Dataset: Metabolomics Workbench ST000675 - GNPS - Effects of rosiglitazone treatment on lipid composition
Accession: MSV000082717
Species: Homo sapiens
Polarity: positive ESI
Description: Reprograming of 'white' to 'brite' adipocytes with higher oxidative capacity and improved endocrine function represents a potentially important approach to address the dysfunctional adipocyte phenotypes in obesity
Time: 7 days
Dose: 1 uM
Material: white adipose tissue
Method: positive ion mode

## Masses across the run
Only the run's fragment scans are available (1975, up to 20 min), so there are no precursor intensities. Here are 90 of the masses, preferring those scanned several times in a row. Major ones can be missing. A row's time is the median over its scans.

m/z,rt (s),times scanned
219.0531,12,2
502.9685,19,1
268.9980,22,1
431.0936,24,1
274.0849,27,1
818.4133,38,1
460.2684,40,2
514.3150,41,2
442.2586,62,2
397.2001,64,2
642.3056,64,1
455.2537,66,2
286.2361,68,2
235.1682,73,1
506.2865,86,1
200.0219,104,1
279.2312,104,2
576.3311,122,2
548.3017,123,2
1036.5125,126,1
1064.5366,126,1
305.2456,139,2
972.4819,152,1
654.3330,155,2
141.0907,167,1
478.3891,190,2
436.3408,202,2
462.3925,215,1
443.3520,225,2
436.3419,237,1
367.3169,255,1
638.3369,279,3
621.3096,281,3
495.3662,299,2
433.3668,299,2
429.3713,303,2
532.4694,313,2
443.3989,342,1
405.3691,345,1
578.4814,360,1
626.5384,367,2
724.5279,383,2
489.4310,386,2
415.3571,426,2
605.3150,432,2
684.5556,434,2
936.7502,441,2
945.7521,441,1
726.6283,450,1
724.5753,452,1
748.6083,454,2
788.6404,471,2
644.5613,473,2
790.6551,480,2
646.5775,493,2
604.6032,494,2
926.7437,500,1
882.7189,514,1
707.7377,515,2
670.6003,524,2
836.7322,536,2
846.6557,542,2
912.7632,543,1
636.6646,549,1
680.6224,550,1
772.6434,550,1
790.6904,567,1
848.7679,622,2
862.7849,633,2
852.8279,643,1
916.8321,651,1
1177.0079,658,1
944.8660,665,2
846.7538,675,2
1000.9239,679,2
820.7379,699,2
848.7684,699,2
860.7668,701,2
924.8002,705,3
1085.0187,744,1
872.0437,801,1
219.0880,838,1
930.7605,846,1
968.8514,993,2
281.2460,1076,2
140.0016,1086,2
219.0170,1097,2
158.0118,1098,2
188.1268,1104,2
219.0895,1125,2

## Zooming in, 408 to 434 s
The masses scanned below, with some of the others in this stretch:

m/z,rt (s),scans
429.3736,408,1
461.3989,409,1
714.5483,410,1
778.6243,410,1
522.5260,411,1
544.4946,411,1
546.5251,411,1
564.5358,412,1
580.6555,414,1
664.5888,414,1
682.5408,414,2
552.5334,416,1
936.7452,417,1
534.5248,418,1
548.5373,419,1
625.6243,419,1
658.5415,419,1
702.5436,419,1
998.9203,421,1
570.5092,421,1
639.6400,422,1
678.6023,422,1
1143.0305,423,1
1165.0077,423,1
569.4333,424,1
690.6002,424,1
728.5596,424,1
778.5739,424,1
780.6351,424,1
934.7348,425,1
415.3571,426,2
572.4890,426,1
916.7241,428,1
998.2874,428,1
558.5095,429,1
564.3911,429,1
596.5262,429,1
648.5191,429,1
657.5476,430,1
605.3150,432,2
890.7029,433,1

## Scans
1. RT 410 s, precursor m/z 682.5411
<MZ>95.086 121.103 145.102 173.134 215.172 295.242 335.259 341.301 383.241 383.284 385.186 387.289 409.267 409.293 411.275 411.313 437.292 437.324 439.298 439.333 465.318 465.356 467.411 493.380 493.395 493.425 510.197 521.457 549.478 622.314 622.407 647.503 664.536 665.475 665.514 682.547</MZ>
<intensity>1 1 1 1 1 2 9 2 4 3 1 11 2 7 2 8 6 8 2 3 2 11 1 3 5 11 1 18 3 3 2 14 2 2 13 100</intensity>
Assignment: Ion formula probably C43H72NO5+. (p = 0.89).
Peak formulas, by exact mass: 682.547 precursor; 665.514 C43H69O5+; 664.536 C43H70NO4+; 647.503 C43H67O4+; 521.457 C33H61O4+; 493.425 C31H57O4+; 467.411 C29H55O4+; 465.356 C28H49O5+; 437.324 C26H45O5+; 411.313 C24H43O5+; 409.293 C24H41O5+; 387.289 C25H39O3+; 335.259 C21H35O3+; 295.242 C22H31+; 173.134 C13H17+; 145.102 C11H13+; 95.086 C7H11+

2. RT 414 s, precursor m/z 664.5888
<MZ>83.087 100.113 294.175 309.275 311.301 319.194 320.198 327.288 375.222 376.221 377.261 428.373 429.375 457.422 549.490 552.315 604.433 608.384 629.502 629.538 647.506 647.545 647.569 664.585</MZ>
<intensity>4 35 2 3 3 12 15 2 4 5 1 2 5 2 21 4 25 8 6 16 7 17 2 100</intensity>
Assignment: Ion formula probably C41H78NO5+. A better scan would help confirm this.

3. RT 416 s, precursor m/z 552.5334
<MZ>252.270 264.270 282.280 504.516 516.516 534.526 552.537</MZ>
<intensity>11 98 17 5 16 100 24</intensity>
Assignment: Lipid: Cer 18:1;O2/17:0 (C35H69NO3, [M+H]+). Double-bond positions are not determined.
Peak formulas, by exact mass: 552.537 precursor; 534.526 C35H68NO2+; 516.516 C35H66NO+; 504.516 C34H66NO+; 282.280 C18H36NO+; 264.270 C18H34N+; 252.270 C17H34N+

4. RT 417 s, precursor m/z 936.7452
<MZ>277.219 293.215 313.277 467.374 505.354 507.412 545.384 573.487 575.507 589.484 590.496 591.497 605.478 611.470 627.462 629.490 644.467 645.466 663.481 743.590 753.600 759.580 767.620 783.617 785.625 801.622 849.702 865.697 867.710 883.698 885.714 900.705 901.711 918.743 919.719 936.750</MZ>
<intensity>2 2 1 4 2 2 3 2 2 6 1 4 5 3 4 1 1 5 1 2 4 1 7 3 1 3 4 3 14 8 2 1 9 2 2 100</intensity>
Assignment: Precursor loses NH3 to 919.719, H2O to 918.743, H2O + NH3 to 901.711.

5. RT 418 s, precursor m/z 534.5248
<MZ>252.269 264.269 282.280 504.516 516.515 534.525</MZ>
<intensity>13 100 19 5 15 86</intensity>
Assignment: Appears at about the same time as scan 3, and the two masses fit one molecule, C35H69NO3, as [M+H]+ there and [M+H-H2O]+ here. So this ion is probably C35H68NO2+.
Peak formulas, by exact mass: 534.525 precursor; 516.515 C35H66NO+; 504.516 C34H66NO+; 282.280 C18H36NO+; 264.269 C18H34N+; 252.269 C17H34N+

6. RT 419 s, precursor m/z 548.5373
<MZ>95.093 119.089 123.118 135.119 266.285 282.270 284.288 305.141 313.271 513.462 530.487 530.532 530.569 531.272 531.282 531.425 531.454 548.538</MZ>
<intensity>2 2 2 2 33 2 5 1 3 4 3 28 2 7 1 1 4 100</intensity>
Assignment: Formula candidates: C36H70NO2+ 0.30. Small ions: 123.118 C9H15+.

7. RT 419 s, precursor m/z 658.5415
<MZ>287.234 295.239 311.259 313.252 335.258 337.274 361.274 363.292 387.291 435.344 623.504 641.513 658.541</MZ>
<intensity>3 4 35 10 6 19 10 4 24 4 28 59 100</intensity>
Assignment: DG 38:6, C41H68O5, [M+NH4]+; diacylglycerol by its class-specific fragments.
Peak formulas, by exact mass: 658.541 precursor; 641.513 C41H69O5+; 623.504 C41H67O4+; 435.344 C27H47O4+; 387.291 C25H39O3+; 363.292 C23H39O3+; 361.274 C23H37O3+; 337.274 C21H37O3+; 335.258 C21H35O3+; 313.252 C22H33O+; 311.259 C19H35O3+

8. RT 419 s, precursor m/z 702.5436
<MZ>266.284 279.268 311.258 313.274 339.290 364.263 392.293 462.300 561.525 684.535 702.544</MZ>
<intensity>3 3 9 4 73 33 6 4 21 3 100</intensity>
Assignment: Likely formula C39H76NO7P ([M+H]+, ion C39H77NO7P+). (p = 1.00).
Peak formulas, by exact mass: 702.544 precursor; 684.535 C39H75NO6P+; 561.525 C37H69O3+; 462.300 C23H45NO6P+; 392.293 C20H43NO4P+; 339.290 C21H39O3+; 313.274 C19H37O3+; 311.258 C19H35O3+; 279.268 C19H35O+; 266.284 C18H36N+

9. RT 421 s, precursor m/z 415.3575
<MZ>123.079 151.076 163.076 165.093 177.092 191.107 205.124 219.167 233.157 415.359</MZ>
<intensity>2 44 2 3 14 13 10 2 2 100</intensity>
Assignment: The ion is C28H47O2+. (p = 0.99).
Peak formulas, by exact mass: 415.359 precursor; 205.124 C13H17O2+; 191.107 C12H15O2+; 177.092 C11H13O2+; 163.076 C10H11O2+; 151.076 C9H11O2+

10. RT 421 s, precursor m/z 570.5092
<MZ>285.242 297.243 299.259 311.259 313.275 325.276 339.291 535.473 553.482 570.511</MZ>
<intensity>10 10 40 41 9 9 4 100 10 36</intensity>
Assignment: Level 3: DG 15:0_16:1 | C34H64O5 | [M+NH4]+. Double-bond positions are not determined.
Peak formulas, by exact mass: 570.511 precursor; 553.482 C34H65O5+; 535.473 C34H63O4+; 339.291 C21H39O3+; 325.276 C20H37O3+; 313.275 C19H37O3+; 311.259 C19H35O3+; 299.259 C18H35O3+; 297.243 C18H33O3+; 285.242 C17H33O3+

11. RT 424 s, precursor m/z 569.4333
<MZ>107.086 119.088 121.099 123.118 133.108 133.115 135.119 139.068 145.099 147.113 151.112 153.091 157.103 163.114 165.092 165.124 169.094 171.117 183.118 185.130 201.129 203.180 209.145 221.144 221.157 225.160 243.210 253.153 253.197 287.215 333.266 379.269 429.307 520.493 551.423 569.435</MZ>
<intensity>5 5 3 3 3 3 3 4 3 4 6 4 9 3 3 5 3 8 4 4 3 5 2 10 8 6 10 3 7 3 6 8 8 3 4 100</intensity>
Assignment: Precursor loses H2O to 551.423. Small ions: 123.118 C9H15+, 107.086 C8H11+.

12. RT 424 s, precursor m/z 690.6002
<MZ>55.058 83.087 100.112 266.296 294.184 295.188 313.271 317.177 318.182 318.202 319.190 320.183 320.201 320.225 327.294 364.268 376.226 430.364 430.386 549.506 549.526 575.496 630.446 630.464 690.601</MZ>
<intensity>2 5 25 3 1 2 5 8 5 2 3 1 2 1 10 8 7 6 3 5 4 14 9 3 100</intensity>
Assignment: Small ions: 100.112 C6H14N+, 83.087 C6H11+.

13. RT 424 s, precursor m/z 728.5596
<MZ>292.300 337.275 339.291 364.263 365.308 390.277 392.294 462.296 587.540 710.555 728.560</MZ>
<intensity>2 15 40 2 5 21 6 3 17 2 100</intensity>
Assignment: Likely formula C41H78NO7P ([M+H]+, ion C41H79NO7P+). (p = 0.99). Class: Glycerophospholipids.
Peak formulas, by exact mass: 728.560 precursor; 710.555 C41H77NO6P+; 587.540 C39H71O3+; 462.296 C23H45NO6P+; 339.291 C21H39O3+; 337.275 C21H37O3+; 292.300 C20H38N+

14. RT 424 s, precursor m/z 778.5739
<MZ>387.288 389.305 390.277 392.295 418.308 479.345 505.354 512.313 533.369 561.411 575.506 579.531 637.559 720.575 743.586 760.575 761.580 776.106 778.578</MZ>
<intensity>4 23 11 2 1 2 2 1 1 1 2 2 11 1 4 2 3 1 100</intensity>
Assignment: Likely formula C45H80NO7P ([M+H]+, ion C45H81NO7P+). (p = 0.94). Class: Glycerophospholipids.
Peak formulas, by exact mass: 778.578 precursor; 637.559 C43H73O3+; 575.506 C37H67O4+; 561.411 C34H58O4P+; 512.313 C27H47NO6P+; 389.305 C25H41O3+; 387.288 C25H39O3+

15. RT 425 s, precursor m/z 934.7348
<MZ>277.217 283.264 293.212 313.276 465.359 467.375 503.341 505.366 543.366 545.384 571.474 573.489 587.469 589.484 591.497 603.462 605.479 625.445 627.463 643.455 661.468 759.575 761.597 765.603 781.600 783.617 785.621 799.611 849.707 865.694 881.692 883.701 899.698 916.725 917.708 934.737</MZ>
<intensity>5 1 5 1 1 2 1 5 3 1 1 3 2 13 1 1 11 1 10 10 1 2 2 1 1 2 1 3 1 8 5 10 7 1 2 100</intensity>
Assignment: Precursor loses NH3 to 917.708, H2O to 916.725, H2O + NH3 to 899.698.

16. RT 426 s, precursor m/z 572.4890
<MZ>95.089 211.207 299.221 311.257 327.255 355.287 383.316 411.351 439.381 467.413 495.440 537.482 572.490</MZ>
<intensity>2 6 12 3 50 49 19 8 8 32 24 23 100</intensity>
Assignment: The ion is C33H66NO6+. (p = 1.00). Class: Glycerolipids.
Peak formulas, by exact mass: 572.490 precursor; 495.440 C31H59O4+; 439.381 C27H51O4+; 411.351 C25H47O4+; 383.316 C23H43O4+; 355.287 C21H39O4+; 327.255 C19H35O4+; 311.257 C19H35O3+; 299.221 C17H31O4+; 211.207 C14H27O+

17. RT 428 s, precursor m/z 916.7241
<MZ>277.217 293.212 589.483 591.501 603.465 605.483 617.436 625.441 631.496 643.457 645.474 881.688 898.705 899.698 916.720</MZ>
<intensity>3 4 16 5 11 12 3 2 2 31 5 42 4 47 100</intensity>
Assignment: Ion formula probably C55H98NO9+.
Peak formulas, by exact mass: 916.720 precursor; 899.698 C55H95O9+; 881.688 C55H93O8+; 645.474 C39H65O7+; 643.457 C39H63O7+; 631.496 C39H67O6+; 605.483 C37H65O6+; 603.465 C37H63O6+; 591.501 C37H67O5+; 589.483 C37H65O5+; 293.212 C18H29O3+; 277.217 C18H29O2+

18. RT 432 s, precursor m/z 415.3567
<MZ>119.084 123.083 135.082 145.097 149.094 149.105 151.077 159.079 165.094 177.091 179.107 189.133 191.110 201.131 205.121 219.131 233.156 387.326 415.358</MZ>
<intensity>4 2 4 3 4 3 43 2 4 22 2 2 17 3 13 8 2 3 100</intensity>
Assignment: Small ions: 145.097 C6H13N2O2+, 135.082 C9H11O+.

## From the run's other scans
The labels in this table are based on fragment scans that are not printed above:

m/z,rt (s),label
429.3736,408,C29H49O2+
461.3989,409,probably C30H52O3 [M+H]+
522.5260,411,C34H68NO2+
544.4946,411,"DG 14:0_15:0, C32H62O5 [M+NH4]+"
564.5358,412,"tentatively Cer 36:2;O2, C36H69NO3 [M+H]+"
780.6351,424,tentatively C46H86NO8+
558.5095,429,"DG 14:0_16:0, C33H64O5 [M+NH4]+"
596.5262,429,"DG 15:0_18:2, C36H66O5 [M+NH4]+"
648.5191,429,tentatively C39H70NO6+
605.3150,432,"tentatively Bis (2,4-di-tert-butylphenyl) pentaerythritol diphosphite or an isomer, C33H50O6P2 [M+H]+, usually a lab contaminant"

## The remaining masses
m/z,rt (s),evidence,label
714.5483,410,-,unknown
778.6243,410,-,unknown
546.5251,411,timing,probably [M+H-H2O]+ of the molecule that gives 564.5358 (tentatively Cer 36:2;O2)
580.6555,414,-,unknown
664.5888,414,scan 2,tentatively C41H78NO5+
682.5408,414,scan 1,tentatively C43H72NO5+
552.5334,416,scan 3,"Cer 18:1;O2/17:0, C35H69NO3 [M+H]+"
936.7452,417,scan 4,unknown
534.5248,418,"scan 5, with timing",probably [M+H-H2O]+ of the molecule that gives 552.5334 (Cer 18:1;O2/17:0)
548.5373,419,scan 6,unknown
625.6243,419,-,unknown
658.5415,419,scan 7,"DG 38:6, C41H68O5 [M+NH4]+"
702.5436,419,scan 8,probably C39H76NO7P [M+H]+
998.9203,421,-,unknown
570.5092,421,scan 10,"DG 15:0_16:1, C34H64O5 [M+NH4]+"
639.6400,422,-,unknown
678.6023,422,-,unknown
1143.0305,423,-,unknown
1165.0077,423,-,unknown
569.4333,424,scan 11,unknown
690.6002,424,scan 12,unknown
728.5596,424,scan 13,probably C41H78NO7P [M+H]+
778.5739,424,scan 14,probably C45H80NO7P [M+H]+
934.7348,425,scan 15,unknown
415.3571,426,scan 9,C28H47O2+
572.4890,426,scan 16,C33H66NO6+
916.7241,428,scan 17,tentatively C55H98NO9+
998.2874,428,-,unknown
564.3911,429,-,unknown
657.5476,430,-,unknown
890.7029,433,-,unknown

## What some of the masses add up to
- At 412 s, 2 masses probably come from one molecule, tentatively Cer 36:2;O2 (C36H69NO3): 564.5358 [M+H]+ and 546.5251 [M+H-H2O]+.
- At 416 s, 2 masses probably come from one molecule, Cer 18:1;O2/17:0 (C35H69NO3): 552.5334 [M+H]+ and 534.5248 [M+H-H2O]+.